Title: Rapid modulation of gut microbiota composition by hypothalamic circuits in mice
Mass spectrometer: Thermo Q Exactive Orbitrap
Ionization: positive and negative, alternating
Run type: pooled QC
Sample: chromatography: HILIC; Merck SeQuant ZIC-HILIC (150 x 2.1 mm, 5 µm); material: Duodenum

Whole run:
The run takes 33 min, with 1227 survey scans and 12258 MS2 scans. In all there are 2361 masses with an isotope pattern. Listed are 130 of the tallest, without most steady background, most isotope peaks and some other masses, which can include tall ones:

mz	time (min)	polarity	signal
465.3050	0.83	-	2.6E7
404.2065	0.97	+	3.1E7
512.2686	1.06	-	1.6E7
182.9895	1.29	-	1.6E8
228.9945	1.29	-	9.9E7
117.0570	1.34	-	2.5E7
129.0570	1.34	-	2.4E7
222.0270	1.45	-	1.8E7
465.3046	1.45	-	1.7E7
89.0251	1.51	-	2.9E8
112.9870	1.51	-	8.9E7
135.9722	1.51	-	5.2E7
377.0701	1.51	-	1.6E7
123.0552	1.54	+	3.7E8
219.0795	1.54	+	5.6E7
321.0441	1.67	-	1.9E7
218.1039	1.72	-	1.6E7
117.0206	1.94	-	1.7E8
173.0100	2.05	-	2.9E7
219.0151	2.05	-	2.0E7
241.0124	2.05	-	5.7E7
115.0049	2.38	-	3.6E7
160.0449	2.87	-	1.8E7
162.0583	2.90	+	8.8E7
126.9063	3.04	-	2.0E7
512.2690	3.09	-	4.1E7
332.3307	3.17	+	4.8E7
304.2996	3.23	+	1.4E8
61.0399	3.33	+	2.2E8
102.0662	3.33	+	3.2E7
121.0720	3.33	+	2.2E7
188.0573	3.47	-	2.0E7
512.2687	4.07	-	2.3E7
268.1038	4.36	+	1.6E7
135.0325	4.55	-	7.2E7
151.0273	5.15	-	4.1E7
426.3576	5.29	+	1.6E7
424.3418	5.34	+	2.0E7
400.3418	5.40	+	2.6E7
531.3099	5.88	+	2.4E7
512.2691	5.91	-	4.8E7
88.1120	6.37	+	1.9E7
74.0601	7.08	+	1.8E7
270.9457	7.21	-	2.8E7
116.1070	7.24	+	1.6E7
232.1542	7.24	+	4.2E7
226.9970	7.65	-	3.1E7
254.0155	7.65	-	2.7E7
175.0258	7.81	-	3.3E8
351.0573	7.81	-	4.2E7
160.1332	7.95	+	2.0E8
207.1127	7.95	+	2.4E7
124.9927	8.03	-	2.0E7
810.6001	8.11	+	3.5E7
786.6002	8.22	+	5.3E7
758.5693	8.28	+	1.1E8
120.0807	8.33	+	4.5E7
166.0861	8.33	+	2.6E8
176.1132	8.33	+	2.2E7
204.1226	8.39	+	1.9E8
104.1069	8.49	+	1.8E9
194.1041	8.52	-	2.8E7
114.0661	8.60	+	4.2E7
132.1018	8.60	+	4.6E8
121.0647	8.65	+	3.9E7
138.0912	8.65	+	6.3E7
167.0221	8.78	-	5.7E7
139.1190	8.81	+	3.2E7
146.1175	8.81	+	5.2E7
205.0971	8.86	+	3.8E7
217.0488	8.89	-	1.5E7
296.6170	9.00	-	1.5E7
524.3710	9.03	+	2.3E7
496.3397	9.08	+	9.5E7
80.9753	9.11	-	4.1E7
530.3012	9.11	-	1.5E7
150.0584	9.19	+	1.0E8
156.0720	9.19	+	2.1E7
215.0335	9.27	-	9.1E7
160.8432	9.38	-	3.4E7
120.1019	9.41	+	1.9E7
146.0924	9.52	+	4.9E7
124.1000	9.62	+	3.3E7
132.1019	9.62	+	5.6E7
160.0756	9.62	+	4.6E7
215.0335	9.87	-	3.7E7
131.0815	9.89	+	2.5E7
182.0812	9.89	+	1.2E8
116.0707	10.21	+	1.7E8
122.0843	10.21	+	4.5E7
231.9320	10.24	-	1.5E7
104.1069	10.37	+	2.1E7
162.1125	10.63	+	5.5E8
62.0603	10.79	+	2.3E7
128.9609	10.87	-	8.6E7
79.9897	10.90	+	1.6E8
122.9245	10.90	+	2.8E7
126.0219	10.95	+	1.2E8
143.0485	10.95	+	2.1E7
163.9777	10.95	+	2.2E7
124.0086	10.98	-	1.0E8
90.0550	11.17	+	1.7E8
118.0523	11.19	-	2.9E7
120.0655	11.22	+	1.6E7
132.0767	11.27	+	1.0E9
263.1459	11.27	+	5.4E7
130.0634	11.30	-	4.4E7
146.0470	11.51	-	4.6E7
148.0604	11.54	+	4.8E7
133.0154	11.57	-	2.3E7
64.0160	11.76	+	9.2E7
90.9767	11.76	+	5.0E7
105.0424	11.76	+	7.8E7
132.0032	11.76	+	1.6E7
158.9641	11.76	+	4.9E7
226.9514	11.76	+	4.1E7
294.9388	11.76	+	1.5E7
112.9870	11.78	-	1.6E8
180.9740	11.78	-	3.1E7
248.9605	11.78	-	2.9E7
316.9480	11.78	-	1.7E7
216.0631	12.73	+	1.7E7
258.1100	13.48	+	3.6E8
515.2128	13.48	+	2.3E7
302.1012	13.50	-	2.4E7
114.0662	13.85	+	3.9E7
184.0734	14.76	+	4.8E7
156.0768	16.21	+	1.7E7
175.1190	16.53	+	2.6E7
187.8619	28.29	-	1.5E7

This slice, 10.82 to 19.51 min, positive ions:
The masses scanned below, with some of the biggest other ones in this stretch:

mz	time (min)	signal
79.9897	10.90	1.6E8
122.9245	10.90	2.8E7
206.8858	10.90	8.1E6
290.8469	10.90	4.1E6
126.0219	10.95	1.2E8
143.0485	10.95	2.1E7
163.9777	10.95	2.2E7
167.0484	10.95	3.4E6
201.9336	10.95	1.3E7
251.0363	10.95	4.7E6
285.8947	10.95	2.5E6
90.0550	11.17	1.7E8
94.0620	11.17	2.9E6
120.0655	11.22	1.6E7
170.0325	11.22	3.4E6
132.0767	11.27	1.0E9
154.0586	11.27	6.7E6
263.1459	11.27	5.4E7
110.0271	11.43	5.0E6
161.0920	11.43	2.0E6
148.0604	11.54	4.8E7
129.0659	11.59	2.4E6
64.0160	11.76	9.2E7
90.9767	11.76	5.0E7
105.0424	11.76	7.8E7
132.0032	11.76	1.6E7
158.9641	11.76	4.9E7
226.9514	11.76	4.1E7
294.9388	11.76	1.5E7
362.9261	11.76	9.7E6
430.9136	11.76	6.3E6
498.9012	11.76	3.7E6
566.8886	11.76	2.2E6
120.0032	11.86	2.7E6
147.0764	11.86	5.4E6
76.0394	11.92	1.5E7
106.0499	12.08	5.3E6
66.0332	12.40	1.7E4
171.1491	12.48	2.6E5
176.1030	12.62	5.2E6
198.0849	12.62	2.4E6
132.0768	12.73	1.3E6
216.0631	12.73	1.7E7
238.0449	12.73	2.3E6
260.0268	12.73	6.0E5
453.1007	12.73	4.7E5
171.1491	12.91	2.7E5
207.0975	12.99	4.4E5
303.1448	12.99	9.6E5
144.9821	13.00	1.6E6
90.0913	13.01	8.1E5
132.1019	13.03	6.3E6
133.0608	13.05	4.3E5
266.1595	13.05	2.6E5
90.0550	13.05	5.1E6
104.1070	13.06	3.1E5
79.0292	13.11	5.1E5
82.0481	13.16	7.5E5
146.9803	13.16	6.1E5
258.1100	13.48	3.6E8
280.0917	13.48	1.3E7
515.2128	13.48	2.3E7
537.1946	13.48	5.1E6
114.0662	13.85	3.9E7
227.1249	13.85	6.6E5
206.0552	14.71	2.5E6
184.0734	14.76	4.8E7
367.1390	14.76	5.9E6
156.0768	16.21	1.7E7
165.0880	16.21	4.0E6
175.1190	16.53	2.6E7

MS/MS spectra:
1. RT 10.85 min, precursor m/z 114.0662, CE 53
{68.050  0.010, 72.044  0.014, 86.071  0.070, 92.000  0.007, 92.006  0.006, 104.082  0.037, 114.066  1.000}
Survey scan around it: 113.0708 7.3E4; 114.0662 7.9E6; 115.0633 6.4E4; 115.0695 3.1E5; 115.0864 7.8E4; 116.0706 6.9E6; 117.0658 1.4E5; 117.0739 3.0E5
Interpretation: Composition C4H8N3O+; not identified further. Estimated probability 1.00.
Peak formulas, by exact mass:
  72.044 C3H6NO+ (loss of CH2N2)
  86.071 C3H8N3+ (loss of CO)
  114.066 C4H8N3O+ precursor
Ranked candidates:
  Creatinine, Cn1cc(O)nc1N as [M+H]+ (14%)
  Creatine, CN(CC(=O)O)C(=N)N as [M+H-H2O]+ (12%)
  something else (74%)

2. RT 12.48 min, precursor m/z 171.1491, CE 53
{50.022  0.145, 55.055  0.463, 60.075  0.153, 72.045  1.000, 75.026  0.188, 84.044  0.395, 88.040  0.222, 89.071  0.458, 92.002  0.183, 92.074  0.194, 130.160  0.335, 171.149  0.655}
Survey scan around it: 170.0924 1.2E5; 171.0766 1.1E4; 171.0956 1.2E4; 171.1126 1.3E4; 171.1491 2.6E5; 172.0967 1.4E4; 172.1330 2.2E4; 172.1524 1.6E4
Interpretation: [M+H]+ of C9H18N2O; best candidate, uncertain: 3-Cyclohexyl-1,1-dimethylurea, CN(C)C(=O)NC1CCCCC1. Estimated probability 0.58.
Peak formulas, by exact mass:
  55.055 C4H7+
  72.045 C3H6NO+ (loss of C6H13N)
  84.044 C4H6NO+ (loss of C5H13N)
  89.071 C3H9N2O+ (loss of C6H10)
  171.149 C9H19N2O+ precursor
Ranked candidates for C9H18N2O [M+H]+:
  3-Cyclohexyl-1,1-dimethylurea, CN(C)C(=O)NC1CCCCC1 (58%)
  N,N,4,4,6-pentamethyl-5,6-dihydro-1,3-oxazin-2-amine, CC1CC(C)(C)N=C(N(C)C)O1 (10%)
  something else (32%)

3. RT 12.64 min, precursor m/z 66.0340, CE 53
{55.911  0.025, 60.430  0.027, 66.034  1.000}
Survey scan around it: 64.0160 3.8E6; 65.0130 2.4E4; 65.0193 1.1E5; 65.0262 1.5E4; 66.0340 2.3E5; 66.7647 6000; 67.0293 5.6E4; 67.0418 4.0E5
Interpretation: Best ion formula, uncertain: C4H4N+. This ion alone may not settle the call.

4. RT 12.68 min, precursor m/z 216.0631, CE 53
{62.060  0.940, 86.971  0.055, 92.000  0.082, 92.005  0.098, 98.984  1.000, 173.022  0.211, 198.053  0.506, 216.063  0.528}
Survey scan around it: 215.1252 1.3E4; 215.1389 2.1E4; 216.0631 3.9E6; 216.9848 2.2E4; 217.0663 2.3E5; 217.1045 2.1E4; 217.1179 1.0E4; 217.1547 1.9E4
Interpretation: [M+H]+ of C5H14NO6P, probably glycerol-3-phosphoethanolamine, NCCOP(=O)(O)OCC(O)CO. Estimated probability 0.87.
Peak formulas, by exact mass:
  62.060 C2H8NO+
  98.984 H4O4P+
  173.022 C3H10O6P+ (loss of C2H5N)
  198.053 C5H13NO5P+ (loss of H2O)
  216.063 C5H15NO6P+ precursor
Ranked candidates for C5H14NO6P [M+H]+:
  glycerol-3-phosphoethanolamine, NCCOP(=O)(O)OCC(O)CO (87%)
  something else (13%)

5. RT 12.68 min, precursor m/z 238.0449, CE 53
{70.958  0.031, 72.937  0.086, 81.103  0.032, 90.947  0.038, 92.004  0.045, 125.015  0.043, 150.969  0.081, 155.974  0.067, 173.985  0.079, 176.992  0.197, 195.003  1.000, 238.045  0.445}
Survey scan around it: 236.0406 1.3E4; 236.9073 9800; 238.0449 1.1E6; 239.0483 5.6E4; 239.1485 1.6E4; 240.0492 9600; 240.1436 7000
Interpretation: Appears at about the same time as scan 4, and together they fit one molecule, C5H14NO6P, as [M+H]+ there and [M+Na]+ here. [M+Na]+ of C5H14NO6P, probably glycerol-3-phosphoethanolamine, NCCOP(=O)(O)OCC(O)CO. Estimated probability 0.79.
Peak formulas, by exact mass:
  176.992 C3H7NaO5P+ (loss of C2H7NO)
  195.003 C3H9NaO6P+ (loss of C2H5N)
  238.045 C5H14NNaO6P+ precursor
Ranked candidates for C5H14NO6P [M+Na]+:
  glycerol-3-phosphoethanolamine, NCCOP(=O)(O)OCC(O)CO (79%)
  something else (21%)

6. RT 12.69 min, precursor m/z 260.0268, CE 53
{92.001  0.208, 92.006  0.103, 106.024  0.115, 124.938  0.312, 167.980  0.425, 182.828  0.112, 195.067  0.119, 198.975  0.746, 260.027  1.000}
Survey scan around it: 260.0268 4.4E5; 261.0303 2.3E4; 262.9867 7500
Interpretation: Appears at about the same time as scan 4, and the two masses fit one molecule, C5H14NO6P, as [M+H]+ there and [M+2Na-H]+ here. From this scan alone: Reads as inorganic or metal-containing ion. Estimated probability 0.80.

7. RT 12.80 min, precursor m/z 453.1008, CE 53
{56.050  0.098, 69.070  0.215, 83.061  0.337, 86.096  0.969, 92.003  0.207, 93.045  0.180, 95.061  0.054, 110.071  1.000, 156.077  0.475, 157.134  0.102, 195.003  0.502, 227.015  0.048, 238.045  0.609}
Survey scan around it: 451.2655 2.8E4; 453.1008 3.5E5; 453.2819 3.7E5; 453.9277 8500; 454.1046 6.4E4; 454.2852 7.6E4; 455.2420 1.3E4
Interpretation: Appears at about the same time as scan 4, and the two masses fit one molecule, C5H14NO6P, as [M+H]+ there and [2M+Na]+ here. That would make the ion C10H28N2NaO12P2+.
Peak formulas, by exact mass:
  56.050 C3H6N+
  69.070 C5H9+
  83.061 C4H7N2+
  86.096 C5H12N+
  93.045 C5H5N2+
  95.061 C5H7N2+
  157.134 C8H17N2O+
  238.045 C5H14NNaO6P+

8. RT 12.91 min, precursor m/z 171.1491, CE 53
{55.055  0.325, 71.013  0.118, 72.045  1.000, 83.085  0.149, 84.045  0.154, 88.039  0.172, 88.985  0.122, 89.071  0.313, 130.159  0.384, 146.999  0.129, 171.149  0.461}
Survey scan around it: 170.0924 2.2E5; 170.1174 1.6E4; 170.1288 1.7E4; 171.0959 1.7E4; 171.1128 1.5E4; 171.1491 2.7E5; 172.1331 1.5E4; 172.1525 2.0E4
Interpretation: [M+H]+ of C9H18N2O; best candidate, uncertain: 3-Cyclohexyl-1,1-dimethylurea, CN(C)C(=O)NC1CCCCC1. Estimated probability 0.58.
Peak formulas, by exact mass:
  55.055 C4H7+
  72.045 C3H6NO+ (loss of C6H13N)
  83.085 C6H11+ (loss of C3H8N2O)
  84.045 C4H6NO+ (loss of C5H13N)
  89.071 C3H9N2O+ (loss of C6H10)
  171.149 C9H19N2O+ precursor
Ranked candidates for C9H18N2O [M+H]+:
  3-Cyclohexyl-1,1-dimethylurea, CN(C)C(=O)NC1CCCCC1 (58%)
  N,N,4,4,6-pentamethyl-5,6-dihydro-1,3-oxazin-2-amine, CC1CC(C)(C)N=C(N(C)C)O1 (10%)
  something else (32%)

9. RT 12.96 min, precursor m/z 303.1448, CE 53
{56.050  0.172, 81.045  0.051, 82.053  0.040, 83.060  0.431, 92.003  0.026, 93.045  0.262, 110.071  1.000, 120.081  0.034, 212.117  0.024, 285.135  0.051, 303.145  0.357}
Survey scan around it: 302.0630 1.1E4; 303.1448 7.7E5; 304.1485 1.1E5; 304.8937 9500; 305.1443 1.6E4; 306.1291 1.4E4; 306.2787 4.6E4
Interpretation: Likely formula C15H18N4O3 ([M+H]+, ion C15H19N4O3+). Estimated probability 0.95.
Peak formulas, by exact mass:
  56.050 C3H6N+
  81.045 C4H5N2+
  83.060 C4H7N2+
  93.045 C5H5N2+
  110.071 C5H8N3+
  285.135 C15H17N4O2+ (loss of H2O)
  303.145 C15H19N4O3+ precursor
Ranked candidates for C15H18N4O3 [M+H]+:
  Histidinyl-Phenylalanine, NC(Cc1cnc[nH]1)C(=O)NC(Cc1ccccc1)C(=O)O (15%)
  something else (85%)

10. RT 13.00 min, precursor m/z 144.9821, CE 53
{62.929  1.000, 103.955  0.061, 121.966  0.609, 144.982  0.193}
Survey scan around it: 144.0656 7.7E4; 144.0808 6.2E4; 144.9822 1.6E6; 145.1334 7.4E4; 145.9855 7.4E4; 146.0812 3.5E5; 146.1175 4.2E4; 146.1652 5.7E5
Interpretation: Reads as inorganic or metal-containing ion. Estimated probability 0.80.

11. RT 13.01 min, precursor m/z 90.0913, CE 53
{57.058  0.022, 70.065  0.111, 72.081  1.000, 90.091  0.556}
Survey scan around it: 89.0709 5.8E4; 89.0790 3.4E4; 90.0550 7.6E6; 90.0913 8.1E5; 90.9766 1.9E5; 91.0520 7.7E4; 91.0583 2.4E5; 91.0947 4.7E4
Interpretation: [M+H]+ of C4H11NO, probably Dimethylethanolamine, CN(C)CCO. Estimated probability 0.77. Class: Organonitrogen compounds. The spectrum may be mixed.
Peak formulas, by exact mass:
  72.081 C4H10N+ (loss of H2O)
  90.091 C4H12NO+ precursor
Ranked candidates for C4H11NO [M+H]+:
  Dimethylethanolamine, CN(C)CCO (77%)
  something else (23%)

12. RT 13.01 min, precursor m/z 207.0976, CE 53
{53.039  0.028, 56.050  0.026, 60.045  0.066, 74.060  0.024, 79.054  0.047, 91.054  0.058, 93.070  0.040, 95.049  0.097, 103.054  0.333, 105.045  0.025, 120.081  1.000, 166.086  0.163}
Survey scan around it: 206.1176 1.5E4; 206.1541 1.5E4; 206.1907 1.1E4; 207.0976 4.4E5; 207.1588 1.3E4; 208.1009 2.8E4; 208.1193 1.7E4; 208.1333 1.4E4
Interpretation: Best ion formula, uncertain: C7H15N2O5+. Much of the strong signal is not assigned to this ion.

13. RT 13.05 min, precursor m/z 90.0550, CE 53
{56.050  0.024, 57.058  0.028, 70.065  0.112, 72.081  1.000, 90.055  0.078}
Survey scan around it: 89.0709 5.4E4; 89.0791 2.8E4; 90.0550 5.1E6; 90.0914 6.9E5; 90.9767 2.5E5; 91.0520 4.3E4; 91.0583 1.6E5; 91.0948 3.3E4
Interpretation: Best ion formula, uncertain: C3H8NO2+. May be an in-source fragment. Much of the strong signal is not assigned to this ion.

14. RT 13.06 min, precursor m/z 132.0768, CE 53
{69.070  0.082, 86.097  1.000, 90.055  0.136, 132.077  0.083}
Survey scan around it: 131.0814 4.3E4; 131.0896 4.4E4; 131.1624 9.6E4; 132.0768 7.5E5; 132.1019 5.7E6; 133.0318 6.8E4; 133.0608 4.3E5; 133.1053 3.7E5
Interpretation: Composition C4H10N3O2+; not identified further. Much of the strong signal is not assigned to this ion. The spectrum may be mixed.

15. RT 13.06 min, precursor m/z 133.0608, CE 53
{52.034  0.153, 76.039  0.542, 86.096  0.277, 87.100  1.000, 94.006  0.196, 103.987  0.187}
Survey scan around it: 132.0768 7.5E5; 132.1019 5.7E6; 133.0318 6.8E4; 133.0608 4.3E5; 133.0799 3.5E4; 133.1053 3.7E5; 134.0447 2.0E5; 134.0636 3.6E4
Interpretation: Likely formula C4H8N2O3 ([M+H]+, ion C4H9N2O3+). Much of the strong signal is not assigned to this ion. The spectrum may be mixed.

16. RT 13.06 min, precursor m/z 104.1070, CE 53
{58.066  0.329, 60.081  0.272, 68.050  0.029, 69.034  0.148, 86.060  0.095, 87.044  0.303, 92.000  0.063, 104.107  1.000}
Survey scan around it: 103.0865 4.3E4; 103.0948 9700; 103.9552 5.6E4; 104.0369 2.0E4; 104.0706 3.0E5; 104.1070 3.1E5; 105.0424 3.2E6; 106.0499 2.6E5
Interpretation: Best structure, with high confidence: Choline, C[N+](C)(C)CCO (C5H14NO, [M]+). The spectrum may be mixed.

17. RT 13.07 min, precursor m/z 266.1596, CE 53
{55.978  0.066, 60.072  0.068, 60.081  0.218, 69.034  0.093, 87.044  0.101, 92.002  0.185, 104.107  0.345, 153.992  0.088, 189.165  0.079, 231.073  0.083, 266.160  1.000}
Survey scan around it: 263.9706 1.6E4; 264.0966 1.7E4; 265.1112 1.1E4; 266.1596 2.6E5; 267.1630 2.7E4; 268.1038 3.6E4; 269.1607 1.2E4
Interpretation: Likely formula C11H24NO6 ([M]+, ion C11H24NO6+). A better scan would help confirm this. Estimated probability 0.85.
Peak formulas, by exact mass:
  60.081 C3H10N+
  69.034 C4H5O+
  87.044 C4H7O2+
  104.107 C5H14NO+
  266.160 C11H24NO6+ precursor
Ranked candidates for C11H24NO6 [M]+:
  C[N+](C)(C)CCOC1OC(CO)C(O)C(O)C1O (40%)
  C[N+](C)(C)CCOCC1OC(O)C(O)C(O)C1O (3%)
  something else (57%)

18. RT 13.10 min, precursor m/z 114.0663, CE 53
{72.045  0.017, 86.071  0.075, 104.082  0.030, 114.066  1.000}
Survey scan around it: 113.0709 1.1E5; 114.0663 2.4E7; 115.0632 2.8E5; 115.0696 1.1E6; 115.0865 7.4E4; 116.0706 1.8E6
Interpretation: [M+H]+ of C4H7N3O, probably Creatinine, CN1CC(=O)NC1=N. Estimated probability 0.71.
Peak formulas, by exact mass:
  72.045 C3H6NO+ (loss of CH2N2)
  86.071 C3H8N3+ (loss of CO)
  114.066 C4H8N3O+ precursor
Ranked candidates:
  Creatinine, CN1CC(=O)NC1=N as [M+H]+ (71%)
  Creatine, CN(CC(=O)O)C(=N)N as [M+H-H2O]+ (5%)
  something else (24%)

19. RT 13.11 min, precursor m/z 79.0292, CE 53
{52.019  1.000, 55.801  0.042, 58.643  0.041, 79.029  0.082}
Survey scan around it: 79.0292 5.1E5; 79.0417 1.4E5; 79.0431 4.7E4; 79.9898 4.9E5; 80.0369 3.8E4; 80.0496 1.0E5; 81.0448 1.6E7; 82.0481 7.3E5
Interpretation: Likely formula C4H2N2 ([M+H]+, ion C4H3N2+). A better scan would help confirm this. Estimated probability 0.78.
Peak formulas, by exact mass:
  52.019 C3H2N+ (loss of HCN)
  79.029 C4H3N2+ precursor

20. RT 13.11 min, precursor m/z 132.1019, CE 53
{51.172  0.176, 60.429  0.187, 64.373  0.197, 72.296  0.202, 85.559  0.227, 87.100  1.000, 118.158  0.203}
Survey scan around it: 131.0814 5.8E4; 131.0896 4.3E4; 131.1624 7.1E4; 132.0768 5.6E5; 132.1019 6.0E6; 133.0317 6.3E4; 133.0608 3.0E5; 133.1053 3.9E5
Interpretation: Composition C6H14NO2+; not identified further. A better scan would help confirm this. Much of the strong signal is not assigned to this ion.

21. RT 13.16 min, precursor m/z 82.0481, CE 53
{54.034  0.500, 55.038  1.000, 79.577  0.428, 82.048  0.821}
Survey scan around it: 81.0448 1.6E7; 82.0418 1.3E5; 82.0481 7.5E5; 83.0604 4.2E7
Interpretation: Composition C4H5N2+; not identified further. The selected precursor is its M+1 isotope peak.

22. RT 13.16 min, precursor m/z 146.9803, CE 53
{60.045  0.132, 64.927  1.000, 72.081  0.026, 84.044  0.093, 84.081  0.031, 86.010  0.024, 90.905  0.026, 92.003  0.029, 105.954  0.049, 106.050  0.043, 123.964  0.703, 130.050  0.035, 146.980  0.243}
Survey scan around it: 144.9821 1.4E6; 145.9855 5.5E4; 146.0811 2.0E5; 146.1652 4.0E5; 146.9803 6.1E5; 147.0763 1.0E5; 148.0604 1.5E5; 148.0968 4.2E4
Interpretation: Reads as inorganic or metal-containing ion. Estimated probability 0.80.

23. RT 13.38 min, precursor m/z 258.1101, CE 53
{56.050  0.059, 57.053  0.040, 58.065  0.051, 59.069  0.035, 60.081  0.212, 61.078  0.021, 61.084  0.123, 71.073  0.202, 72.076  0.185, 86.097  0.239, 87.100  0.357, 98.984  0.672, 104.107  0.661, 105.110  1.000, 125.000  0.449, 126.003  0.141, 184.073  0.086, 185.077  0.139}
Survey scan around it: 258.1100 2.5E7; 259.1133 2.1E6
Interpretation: Composition C8H21NO6P+; not identified further. Estimated probability 1.00. Class: Glycerophospholipids.
Peak formulas, by exact mass:
  56.050 C3H6N+
  58.065 C3H8N+
  60.081 C3H10N+
  86.097 C5H12N+
  98.984 H4O4P+
  104.107 C5H14NO+
  125.000 C2H6O4P+
  184.073 C5H15NO4P+ (loss of C3H6O2)

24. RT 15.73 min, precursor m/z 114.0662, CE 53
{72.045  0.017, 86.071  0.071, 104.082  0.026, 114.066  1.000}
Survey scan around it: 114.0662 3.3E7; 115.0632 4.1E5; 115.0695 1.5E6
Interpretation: [M+H]+ of C4H7N3O, probably Creatinine, CN1CC(=O)NC1=N. Estimated probability 0.71.
Peak formulas, by exact mass:
  72.045 C3H6NO+ (loss of CH2N2)
  86.071 C3H8N3+ (loss of CO)
  114.066 C4H8N3O+ precursor
Ranked candidates:
  Creatinine, CN1CC(=O)NC1=N as [M+H]+ (71%)
  Creatine, CN(CC(=O)O)C(=N)N as [M+H-H2O]+ (5%)
  something else (24%)

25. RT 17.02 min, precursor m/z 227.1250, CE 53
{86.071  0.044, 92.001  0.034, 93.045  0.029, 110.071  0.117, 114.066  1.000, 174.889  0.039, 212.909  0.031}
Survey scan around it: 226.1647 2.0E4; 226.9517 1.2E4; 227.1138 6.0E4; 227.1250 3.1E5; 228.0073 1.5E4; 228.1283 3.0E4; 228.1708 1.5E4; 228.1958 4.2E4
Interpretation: This mass peaks at the same time as that of scan 18, and the two masses fit one molecule, C4H7N3O, as [M+H]+ there and [2M+H]+ here. So this ion is probably C8H15N6O2+.
Peak formulas, by exact mass:
  86.071 C3H8N3+
  110.071 C5H8N3+
  114.066 C4H8N3O+

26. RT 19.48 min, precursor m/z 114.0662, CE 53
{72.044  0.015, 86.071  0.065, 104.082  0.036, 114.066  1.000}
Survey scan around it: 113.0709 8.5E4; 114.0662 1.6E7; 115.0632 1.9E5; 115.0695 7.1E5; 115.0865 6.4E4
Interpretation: [M+H]+ of C4H7N3O, probably Creatinine, CN1CC(=O)NC1=N. Estimated probability 0.71.
Peak formulas, by exact mass:
  72.044 C3H6NO+ (loss of CH2N2)
  86.071 C3H8N3+ (loss of CO)
  114.066 C4H8N3O+ precursor
Ranked candidates:
  Creatinine, CN1CC(=O)NC1=N as [M+H]+ (71%)
  Creatine, CN(CC(=O)O)C(=N)N as [M+H-H2O]+ (5%)
  something else (24%)

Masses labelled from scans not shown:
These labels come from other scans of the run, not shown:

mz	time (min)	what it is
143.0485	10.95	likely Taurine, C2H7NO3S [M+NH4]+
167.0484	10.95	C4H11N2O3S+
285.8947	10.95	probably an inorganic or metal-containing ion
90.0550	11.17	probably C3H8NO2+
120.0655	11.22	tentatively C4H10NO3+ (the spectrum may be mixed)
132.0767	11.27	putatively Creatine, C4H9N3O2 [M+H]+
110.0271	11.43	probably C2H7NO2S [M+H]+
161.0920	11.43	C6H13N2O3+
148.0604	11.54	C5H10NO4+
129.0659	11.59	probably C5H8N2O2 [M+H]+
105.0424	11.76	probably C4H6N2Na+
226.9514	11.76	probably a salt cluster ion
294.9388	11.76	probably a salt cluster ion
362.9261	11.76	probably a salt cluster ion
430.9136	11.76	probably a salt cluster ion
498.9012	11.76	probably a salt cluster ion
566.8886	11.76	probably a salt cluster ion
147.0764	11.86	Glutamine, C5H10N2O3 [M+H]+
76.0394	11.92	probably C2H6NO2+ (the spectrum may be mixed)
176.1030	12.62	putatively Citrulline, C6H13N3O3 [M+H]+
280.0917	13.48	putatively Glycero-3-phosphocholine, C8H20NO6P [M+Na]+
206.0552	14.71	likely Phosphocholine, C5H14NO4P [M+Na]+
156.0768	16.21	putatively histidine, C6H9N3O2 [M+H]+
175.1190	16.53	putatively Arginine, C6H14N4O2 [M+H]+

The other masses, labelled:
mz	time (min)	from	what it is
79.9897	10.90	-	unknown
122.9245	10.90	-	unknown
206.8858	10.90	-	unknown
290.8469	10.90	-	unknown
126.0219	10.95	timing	probably [M+H]+ of the molecule that gives 143.0485 (likely Taurine)
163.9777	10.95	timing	probably [M+K]+ of the molecule that gives 143.0485 (likely Taurine)
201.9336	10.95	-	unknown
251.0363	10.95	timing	probably [2M+H]+ of the molecule that gives 143.0485 (likely Taurine)
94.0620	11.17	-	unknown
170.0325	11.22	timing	probably [M+K]+ of the molecule that gives 132.0767 (putatively Creatine)
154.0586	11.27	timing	probably [M+Na]+ of the molecule that gives 132.0767 (putatively Creatine)
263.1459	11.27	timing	probably [2M+H]+ of the molecule that gives 132.0767 (putatively Creatine)
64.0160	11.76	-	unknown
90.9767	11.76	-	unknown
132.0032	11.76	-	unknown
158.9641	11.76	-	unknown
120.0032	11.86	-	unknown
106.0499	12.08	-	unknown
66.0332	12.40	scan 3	tentatively C4H4N+
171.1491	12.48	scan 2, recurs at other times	tentatively 3-Cyclohexyl-1,1-dimethylurea, C9H18N2O [M+H]+ (perhaps background, or a peak's tail)
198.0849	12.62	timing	probably [M+Na]+ of the molecule that gives 176.1030 (putatively Citrulline)
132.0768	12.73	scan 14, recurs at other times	probably C4H10N3O2+ (the spectrum may be mixed) (perhaps background, or a peak's tail)
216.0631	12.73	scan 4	likely glycerol-3-phosphoethanolamine, C5H14NO6P [M+H]+
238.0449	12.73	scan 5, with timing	probably [M+Na]+ of the molecule that gives 216.0631 (likely glycerol-3-phosphoethanolamine)
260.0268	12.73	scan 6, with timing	probably [M+2Na-H]+ of the molecule that gives 216.0631 (likely glycerol-3-phosphoethanolamine)
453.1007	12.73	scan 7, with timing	probably [2M+Na]+ of the molecule that gives 216.0631 (likely glycerol-3-phosphoethanolamine)
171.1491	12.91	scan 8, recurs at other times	tentatively 3-Cyclohexyl-1,1-dimethylurea, C9H18N2O [M+H]+ (perhaps background, or a peak's tail)
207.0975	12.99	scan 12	tentatively C7H15N2O5+ (the spectrum may be mixed)
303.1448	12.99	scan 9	probably C15H18N4O3 [M+H]+
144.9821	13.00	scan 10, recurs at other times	probably an inorganic or metal-containing ion (perhaps background, or a peak's tail)
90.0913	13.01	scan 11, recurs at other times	likely Dimethylethanolamine, C4H11NO [M+H]+ (the spectrum may be mixed) (perhaps background, or a peak's tail)
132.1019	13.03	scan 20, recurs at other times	probably C6H14NO2+ (the spectrum may be mixed) (perhaps background, or a peak's tail)
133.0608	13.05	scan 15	probably C4H8N2O3 [M+H]+ (the spectrum may be mixed)
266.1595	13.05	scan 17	probably C11H24NO6 [M]+
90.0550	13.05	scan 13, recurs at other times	tentatively C3H8NO2+ (the spectrum may be mixed) (perhaps background, or a peak's tail)
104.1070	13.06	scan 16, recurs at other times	likely Choline, C5H14NO [M]+ (the spectrum may be mixed) (perhaps background, or a peak's tail)
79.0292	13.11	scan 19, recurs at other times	probably C4H2N2 [M+H]+ (perhaps background, or a peak's tail)
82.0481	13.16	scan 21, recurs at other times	perhaps an isotope peak of C4H5N2+ (perhaps background, or a peak's tail)
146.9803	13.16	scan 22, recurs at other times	probably an inorganic or metal-containing ion (perhaps background, or a peak's tail)
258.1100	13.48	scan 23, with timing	probably [M+H]+ of the molecule that gives 280.0917 (putatively Glycero-3-phosphocholine)
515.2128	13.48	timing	probably [2M+H]+ of the molecule that gives 280.0917 (putatively Glycero-3-phosphocholine)
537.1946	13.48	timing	probably [2M+Na]+ of the molecule that gives 280.0917 (putatively Glycero-3-phosphocholine)
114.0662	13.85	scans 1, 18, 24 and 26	likely Creatinine, C4H7N3O [M+H]+
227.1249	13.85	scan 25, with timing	probably [2M+H]+ of the molecule that gives 114.0662 (likely Creatinine)
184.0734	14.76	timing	probably [M+H]+ of the molecule that gives 206.0552 (likely Phosphocholine)
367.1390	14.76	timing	probably [2M+H]+ of the molecule that gives 206.0552 (likely Phosphocholine)
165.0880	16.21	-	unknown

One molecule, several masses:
- At 10.95 min, 4 masses probably come from one molecule, likely Taurine (C2H7NO3S): 143.0485 [M+NH4]+, 126.0219 [M+H]+, 163.9777 [M+K]+ and 251.0363 [2M+H]+.
- At 11.27 min, 4 masses probably come from one molecule, putatively Creatine (C4H9N3O2): 132.0767 [M+H]+, 154.0586 [M+Na]+, 170.0325 [M+K]+ and 263.1459 [2M+H]+.
- At 12.62 min, 2 masses probably come from one molecule, putatively Citrulline (C6H13N3O3): 176.1030 [M+H]+ and 198.0849 [M+Na]+.
- At 12.73 min, 4 masses probably come from one molecule, likely glycerol-3-phosphoethanolamine (C5H14NO6P): 216.0631 [M+H]+, 238.0449 [M+Na]+, 260.0268 [M+2Na-H]+ and 453.1007 [2M+Na]+.
- At 13.48 min, 4 masses probably come from one molecule, putatively Glycero-3-phosphocholine (C8H20NO6P): 280.0917 [M+Na]+, 258.1100 [M+H]+, 515.2128 [2M+H]+ and 537.1946 [2M+Na]+.
- At 13.85 min, 2 masses probably come from one molecule, likely Creatinine (C4H7N3O): 114.0662 [M+H]+ and 227.1249 [2M+H]+.
- At 14.71 min, 3 masses probably come from one molecule, likely Phosphocholine (C5H14NO4P): 206.0552 [M+Na]+, 184.0734 [M+H]+ and 367.1390 [2M+H]+.